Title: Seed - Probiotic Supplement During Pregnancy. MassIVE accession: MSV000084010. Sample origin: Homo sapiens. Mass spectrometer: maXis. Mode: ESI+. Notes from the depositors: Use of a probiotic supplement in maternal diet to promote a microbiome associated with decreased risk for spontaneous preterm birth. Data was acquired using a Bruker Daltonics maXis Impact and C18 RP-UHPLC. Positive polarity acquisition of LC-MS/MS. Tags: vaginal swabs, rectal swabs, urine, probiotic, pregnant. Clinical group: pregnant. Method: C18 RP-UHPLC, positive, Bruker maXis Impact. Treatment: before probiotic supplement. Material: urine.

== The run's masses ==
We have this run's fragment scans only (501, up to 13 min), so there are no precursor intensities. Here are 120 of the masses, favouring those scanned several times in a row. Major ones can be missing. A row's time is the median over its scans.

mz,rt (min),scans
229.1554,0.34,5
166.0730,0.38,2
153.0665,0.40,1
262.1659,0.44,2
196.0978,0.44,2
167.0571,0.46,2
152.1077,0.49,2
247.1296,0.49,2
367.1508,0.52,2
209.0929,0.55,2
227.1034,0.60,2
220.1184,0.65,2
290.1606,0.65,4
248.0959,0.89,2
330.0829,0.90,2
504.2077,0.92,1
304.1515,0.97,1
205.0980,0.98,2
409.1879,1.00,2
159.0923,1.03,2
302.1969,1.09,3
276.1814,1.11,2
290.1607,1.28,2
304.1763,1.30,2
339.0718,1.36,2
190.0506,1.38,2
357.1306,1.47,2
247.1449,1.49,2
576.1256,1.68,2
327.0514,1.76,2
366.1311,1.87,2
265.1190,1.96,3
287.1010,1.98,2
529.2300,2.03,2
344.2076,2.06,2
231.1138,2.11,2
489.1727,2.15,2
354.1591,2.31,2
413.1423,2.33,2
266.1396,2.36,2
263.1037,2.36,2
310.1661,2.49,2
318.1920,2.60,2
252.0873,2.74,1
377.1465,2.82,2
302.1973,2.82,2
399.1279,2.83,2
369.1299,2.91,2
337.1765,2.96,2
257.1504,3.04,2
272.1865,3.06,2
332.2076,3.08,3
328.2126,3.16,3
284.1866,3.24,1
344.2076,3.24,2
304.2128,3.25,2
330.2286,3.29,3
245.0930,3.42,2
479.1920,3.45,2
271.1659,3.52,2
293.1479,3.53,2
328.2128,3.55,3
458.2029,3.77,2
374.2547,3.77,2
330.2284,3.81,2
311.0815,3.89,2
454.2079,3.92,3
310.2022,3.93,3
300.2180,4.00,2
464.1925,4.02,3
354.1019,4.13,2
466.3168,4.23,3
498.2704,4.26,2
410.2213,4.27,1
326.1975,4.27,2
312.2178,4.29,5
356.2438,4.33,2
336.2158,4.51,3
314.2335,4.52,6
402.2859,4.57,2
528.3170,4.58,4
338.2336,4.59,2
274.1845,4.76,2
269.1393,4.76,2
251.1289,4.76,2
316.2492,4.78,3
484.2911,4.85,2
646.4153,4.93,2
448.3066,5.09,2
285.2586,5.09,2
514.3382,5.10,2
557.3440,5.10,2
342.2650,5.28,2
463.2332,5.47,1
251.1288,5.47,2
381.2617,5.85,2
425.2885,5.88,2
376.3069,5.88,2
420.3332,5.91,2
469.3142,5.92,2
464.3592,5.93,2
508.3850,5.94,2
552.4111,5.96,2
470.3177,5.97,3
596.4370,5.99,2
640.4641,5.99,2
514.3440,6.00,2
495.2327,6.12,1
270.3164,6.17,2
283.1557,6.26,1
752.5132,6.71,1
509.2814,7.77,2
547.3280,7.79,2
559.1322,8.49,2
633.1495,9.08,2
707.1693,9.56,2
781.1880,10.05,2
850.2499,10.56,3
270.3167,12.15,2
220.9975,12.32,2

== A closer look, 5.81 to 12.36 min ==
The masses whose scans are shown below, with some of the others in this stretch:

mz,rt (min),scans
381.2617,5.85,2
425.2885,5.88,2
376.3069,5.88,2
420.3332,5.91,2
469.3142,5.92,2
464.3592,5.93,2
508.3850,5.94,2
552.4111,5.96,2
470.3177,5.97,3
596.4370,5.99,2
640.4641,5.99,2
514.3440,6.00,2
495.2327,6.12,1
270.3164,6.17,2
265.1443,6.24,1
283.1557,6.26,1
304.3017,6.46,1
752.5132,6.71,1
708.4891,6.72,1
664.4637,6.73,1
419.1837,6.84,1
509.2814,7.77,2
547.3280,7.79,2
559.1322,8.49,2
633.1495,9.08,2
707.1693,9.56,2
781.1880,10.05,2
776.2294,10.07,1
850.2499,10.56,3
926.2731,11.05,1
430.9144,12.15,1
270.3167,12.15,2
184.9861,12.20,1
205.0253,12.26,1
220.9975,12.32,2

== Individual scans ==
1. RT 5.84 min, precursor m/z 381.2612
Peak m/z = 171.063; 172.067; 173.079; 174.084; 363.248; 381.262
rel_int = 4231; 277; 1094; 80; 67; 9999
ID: C20H38NaO5+; most likely C20H38O5 as [M+Na]+. No structure assigned. Another ion of the same compound would help confirm this.
Peaks:
  381.262 C20H38NaO5+ (precursor)
  173.079 C6H14NaO4+
  171.063 C6H12NaO4+

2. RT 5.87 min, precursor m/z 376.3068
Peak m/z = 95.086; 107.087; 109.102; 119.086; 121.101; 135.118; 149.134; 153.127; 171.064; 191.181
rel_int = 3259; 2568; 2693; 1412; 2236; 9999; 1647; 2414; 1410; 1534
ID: Appears at about the same time as scan 1, and together they fit one molecule, C20H38O5, as [M+Na]+ there and [M+NH4]+ here. So this ion is probably C20H42NO5+.
Peaks:
  191.181 C14H23+
  153.127 C10H17O+
  149.134 C11H17+
  135.118 C10H15+
  121.101 C9H13+
  119.086 C9H11+
  109.102 C8H13+
  107.087 C8H11+
  95.086 C7H11+

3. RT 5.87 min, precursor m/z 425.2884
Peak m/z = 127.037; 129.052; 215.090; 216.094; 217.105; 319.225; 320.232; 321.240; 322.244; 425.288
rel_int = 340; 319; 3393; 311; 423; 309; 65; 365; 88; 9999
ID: C22H42NaO6+; most likely C22H42O6 as [M+Na]+. No structure assigned.
Peaks:
  425.288 C22H42NaO6+ (precursor)
  321.240 C18H34NaO3+
  319.225 C18H32NaO3+
  217.105 C8H18NaO5+
  215.090 C8H16NaO5+
  129.052 C4H10NaO3+
  127.037 C4H8NaO3+

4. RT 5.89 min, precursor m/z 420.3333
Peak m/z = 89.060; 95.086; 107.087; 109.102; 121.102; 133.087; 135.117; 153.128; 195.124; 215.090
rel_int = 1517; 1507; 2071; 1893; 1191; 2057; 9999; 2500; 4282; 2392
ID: Appears at about the same time as scan 3, and together they fit one molecule, C22H42O6, as [M+Na]+ there and [M+NH4]+ here. The ion is then C22H46NO6+.
Peaks:
  195.124 C8H19O5+
  153.128 C10H17O+
  135.117 C10H15+
  121.102 C9H13+
  109.102 C8H13+
  107.087 C8H11+
  95.086 C7H11+

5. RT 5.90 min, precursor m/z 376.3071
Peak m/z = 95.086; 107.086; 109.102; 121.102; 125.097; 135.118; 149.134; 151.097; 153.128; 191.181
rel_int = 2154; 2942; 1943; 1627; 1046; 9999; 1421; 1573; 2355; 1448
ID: Elutes with scan 1, and the two masses fit one molecule, C20H38O5, as [M+Na]+ there and [M+NH4]+ here. The ion is then C20H42NO5+.
Peaks:
  191.181 C14H23+
  153.128 C10H17O+
  151.097 C6H15O4+
  149.134 C11H17+
  135.118 C10H15+
  125.097 C8H13O+
  121.102 C9H13+
  109.102 C8H13+
  107.086 C8H11+
  95.086 C7H11+

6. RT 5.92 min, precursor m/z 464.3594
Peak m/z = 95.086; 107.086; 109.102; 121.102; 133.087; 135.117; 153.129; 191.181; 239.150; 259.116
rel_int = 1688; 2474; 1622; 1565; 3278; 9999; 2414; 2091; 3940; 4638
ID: Low-mass fragments fit 153.129 C10H17O+, 135.117 C10H15+, 133.087 C6H13O3+, 121.102 C9H13+, 109.102 C8H13+, 107.086 C8H11+, 95.086 C7H11+. No confident formula. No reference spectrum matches.

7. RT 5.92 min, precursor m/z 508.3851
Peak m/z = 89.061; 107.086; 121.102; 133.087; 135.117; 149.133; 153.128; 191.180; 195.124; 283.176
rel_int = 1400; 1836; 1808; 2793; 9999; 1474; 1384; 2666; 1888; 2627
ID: C26H54NO8+; most likely C26H50O8 as [M+NH4]+. No structure assigned.
Peaks:
  283.176 C12H27O7+
  195.124 C8H19O5+
  191.180 C14H23+
  153.128 C10H17O+
  149.133 C11H17+
  135.117 C10H15+
  133.087 C6H13O3+
  121.102 C9H13+
  107.086 C8H11+
  89.061 C4H9O2+

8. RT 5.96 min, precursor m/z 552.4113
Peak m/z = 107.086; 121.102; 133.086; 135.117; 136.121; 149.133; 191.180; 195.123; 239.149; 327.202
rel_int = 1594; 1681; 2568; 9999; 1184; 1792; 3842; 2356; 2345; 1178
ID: Tentative composition C28H58NO9+.
Peaks:
  327.202 C14H31O8+
  239.149 C10H23O6+
  195.123 C8H19O5+
  191.180 C14H23+
  149.133 C11H17+
  135.117 C10H15+
  133.086 C6H13O3+
  121.102 C9H13+
  107.086 C8H11+

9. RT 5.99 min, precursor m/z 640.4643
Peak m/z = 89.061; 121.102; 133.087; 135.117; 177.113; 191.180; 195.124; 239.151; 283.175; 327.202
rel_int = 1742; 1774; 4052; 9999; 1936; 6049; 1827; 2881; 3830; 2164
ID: Low-mass fragments fit 135.117 C10H15+, 133.087 C6H13O3+, 121.102 C9H13+, 89.061 C4H9O2+. Ranked ion formulas (unconfirmed): C32H66NO11+, score 0.42. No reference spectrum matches.

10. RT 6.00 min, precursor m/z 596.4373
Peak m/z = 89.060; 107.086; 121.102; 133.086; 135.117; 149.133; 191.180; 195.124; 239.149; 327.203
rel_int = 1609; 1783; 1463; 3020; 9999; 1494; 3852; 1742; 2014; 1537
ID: Tentative composition C30H62NO10+.
Peaks:
  327.203 C14H31O8+
  239.149 C10H23O6+
  195.124 C8H19O5+
  191.180 C14H23+
  149.133 C11H17+
  135.117 C10H15+
  133.086 C6H13O3+
  121.102 C9H13+
  107.086 C8H11+
  89.060 C4H9O2+

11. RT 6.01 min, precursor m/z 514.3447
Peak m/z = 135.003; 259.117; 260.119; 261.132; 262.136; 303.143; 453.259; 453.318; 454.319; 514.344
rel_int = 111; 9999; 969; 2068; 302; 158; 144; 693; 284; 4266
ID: Tentative composition C26H50NaO8+. What was isolated is the M+1 isotope of that ion.

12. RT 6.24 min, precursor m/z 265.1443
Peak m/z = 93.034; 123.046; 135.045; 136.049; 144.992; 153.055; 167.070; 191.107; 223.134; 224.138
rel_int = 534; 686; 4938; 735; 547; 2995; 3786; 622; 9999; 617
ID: Ion formula C15H21O4+; adduct and structure open.
Peaks:
  223.134 C13H19O3+
  191.107 C12H15O2+
  153.055 C8H9O3+
  135.045 C8H7O2+
  93.034 C6H5O+

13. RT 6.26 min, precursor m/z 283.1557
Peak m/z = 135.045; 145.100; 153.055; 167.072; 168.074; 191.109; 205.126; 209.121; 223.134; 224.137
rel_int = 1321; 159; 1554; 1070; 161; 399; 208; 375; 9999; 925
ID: C15H23O5+; most likely C15H22O5 as [M+H]+. No structure assigned.
Peaks:
  223.134 C13H19O3+
  167.072 C9H11O3+
  153.055 C8H9O3+
  135.045 C8H7O2+

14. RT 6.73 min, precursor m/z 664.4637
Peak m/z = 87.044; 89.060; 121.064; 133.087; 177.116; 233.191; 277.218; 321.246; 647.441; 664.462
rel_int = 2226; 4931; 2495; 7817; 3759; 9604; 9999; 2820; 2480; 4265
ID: Ion formula C34H66NO11+; adduct and structure open.
Peaks:
  664.462 C34H66NO11+ (precursor)
  647.441 C34H63O11+
  321.246 C20H33O3+
  277.218 C18H29O2+
  233.191 C16H25O+
  177.116 C11H15NO+•
  133.087 C6H13O3+
  89.060 C4H9O2+
  87.044 C4H7O2+

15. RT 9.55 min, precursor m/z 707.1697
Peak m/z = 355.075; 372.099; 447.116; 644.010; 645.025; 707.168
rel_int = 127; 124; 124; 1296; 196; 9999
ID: Likely siloxane background ion. This scan alone may not settle the call.

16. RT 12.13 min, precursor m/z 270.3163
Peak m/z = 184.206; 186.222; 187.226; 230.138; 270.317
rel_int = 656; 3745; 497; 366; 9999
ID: Ion formula C18H40N+; adduct and structure open. Class: Organonitrogen compounds. This scan alone may not settle the call.
Peaks:
  270.317 C18H40N+ (precursor)
  186.222 C12H28N+

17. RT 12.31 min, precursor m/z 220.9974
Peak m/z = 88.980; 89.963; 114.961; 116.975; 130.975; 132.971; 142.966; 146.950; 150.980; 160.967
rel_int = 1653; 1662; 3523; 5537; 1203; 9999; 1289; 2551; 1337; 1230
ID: Likely inorganic or metal-containing ion.

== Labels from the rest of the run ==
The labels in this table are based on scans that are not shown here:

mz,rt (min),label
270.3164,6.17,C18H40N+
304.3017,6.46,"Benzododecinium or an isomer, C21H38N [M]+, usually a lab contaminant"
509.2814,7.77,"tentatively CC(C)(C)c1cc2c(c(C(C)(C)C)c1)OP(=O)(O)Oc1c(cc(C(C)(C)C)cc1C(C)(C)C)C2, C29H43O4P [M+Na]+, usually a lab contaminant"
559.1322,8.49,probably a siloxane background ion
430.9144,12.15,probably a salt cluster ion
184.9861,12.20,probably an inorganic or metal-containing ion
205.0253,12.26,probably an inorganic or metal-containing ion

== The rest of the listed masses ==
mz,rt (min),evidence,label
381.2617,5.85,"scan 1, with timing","probably [M+Na]+ of the molecule that gives 376.3069 (C20H38O5), in a PEG-type series, so probably a contaminant"
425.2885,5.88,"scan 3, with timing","probably [M+Na]+ of the molecule that gives 420.3332 (C22H42O6), in a PEG-type series, so probably a contaminant"
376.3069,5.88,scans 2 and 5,"probably C20H38O5 [M+NH4]+, in a PEG-type series, so probably a contaminant"
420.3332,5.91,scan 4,"probably C22H42O6 [M+NH4]+, in a PEG-type series, so probably a contaminant"
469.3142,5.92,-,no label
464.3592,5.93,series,"probably a PEG-type polymer or detergent, in a series 44.026 Da apart in neutral mass"
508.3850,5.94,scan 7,"probably C26H50O8 [M+NH4]+, in a PEG-type series, so probably a contaminant"
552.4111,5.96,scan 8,"tentatively C28H58NO9+, in a PEG-type series, so probably a contaminant"
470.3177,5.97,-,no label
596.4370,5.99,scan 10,"tentatively C30H62NO10+, in a PEG-type series, so probably a contaminant"
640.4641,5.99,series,"probably a PEG-type polymer or detergent, in a series 44.026 Da apart in neutral mass"
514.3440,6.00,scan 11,perhaps an isotope peak of C26H50NaO8+
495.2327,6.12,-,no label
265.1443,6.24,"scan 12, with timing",probably [M+H-H2O]+ of the molecule that gives 283.1557 (C15H22O5)
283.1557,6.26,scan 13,probably C15H22O5 [M+H]+
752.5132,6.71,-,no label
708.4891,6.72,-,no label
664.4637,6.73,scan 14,C34H66NO11+
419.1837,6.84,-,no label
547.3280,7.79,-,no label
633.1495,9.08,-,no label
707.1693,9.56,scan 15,probably a siloxane background ion
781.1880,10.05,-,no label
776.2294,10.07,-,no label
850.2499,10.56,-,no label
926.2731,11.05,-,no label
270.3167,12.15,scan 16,probably C18H40N+
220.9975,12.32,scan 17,probably an inorganic or metal-containing ion

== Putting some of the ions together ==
- At 5.88 min, 2 masses probably come from one molecule, C20H38O5, in a PEG-type series, so probably a contaminant: 376.3069 [M+NH4]+ and 381.2617 [M+Na]+.
- At 5.91 min, 2 masses probably come from one molecule, C22H42O6, in a PEG-type series, so probably a contaminant: 420.3332 [M+NH4]+ and 425.2885 [M+Na]+.
- At 6.26 min, 2 masses probably come from one molecule, C15H22O5: 283.1557 [M+H]+ and 265.1443 [M+H-H2O]+.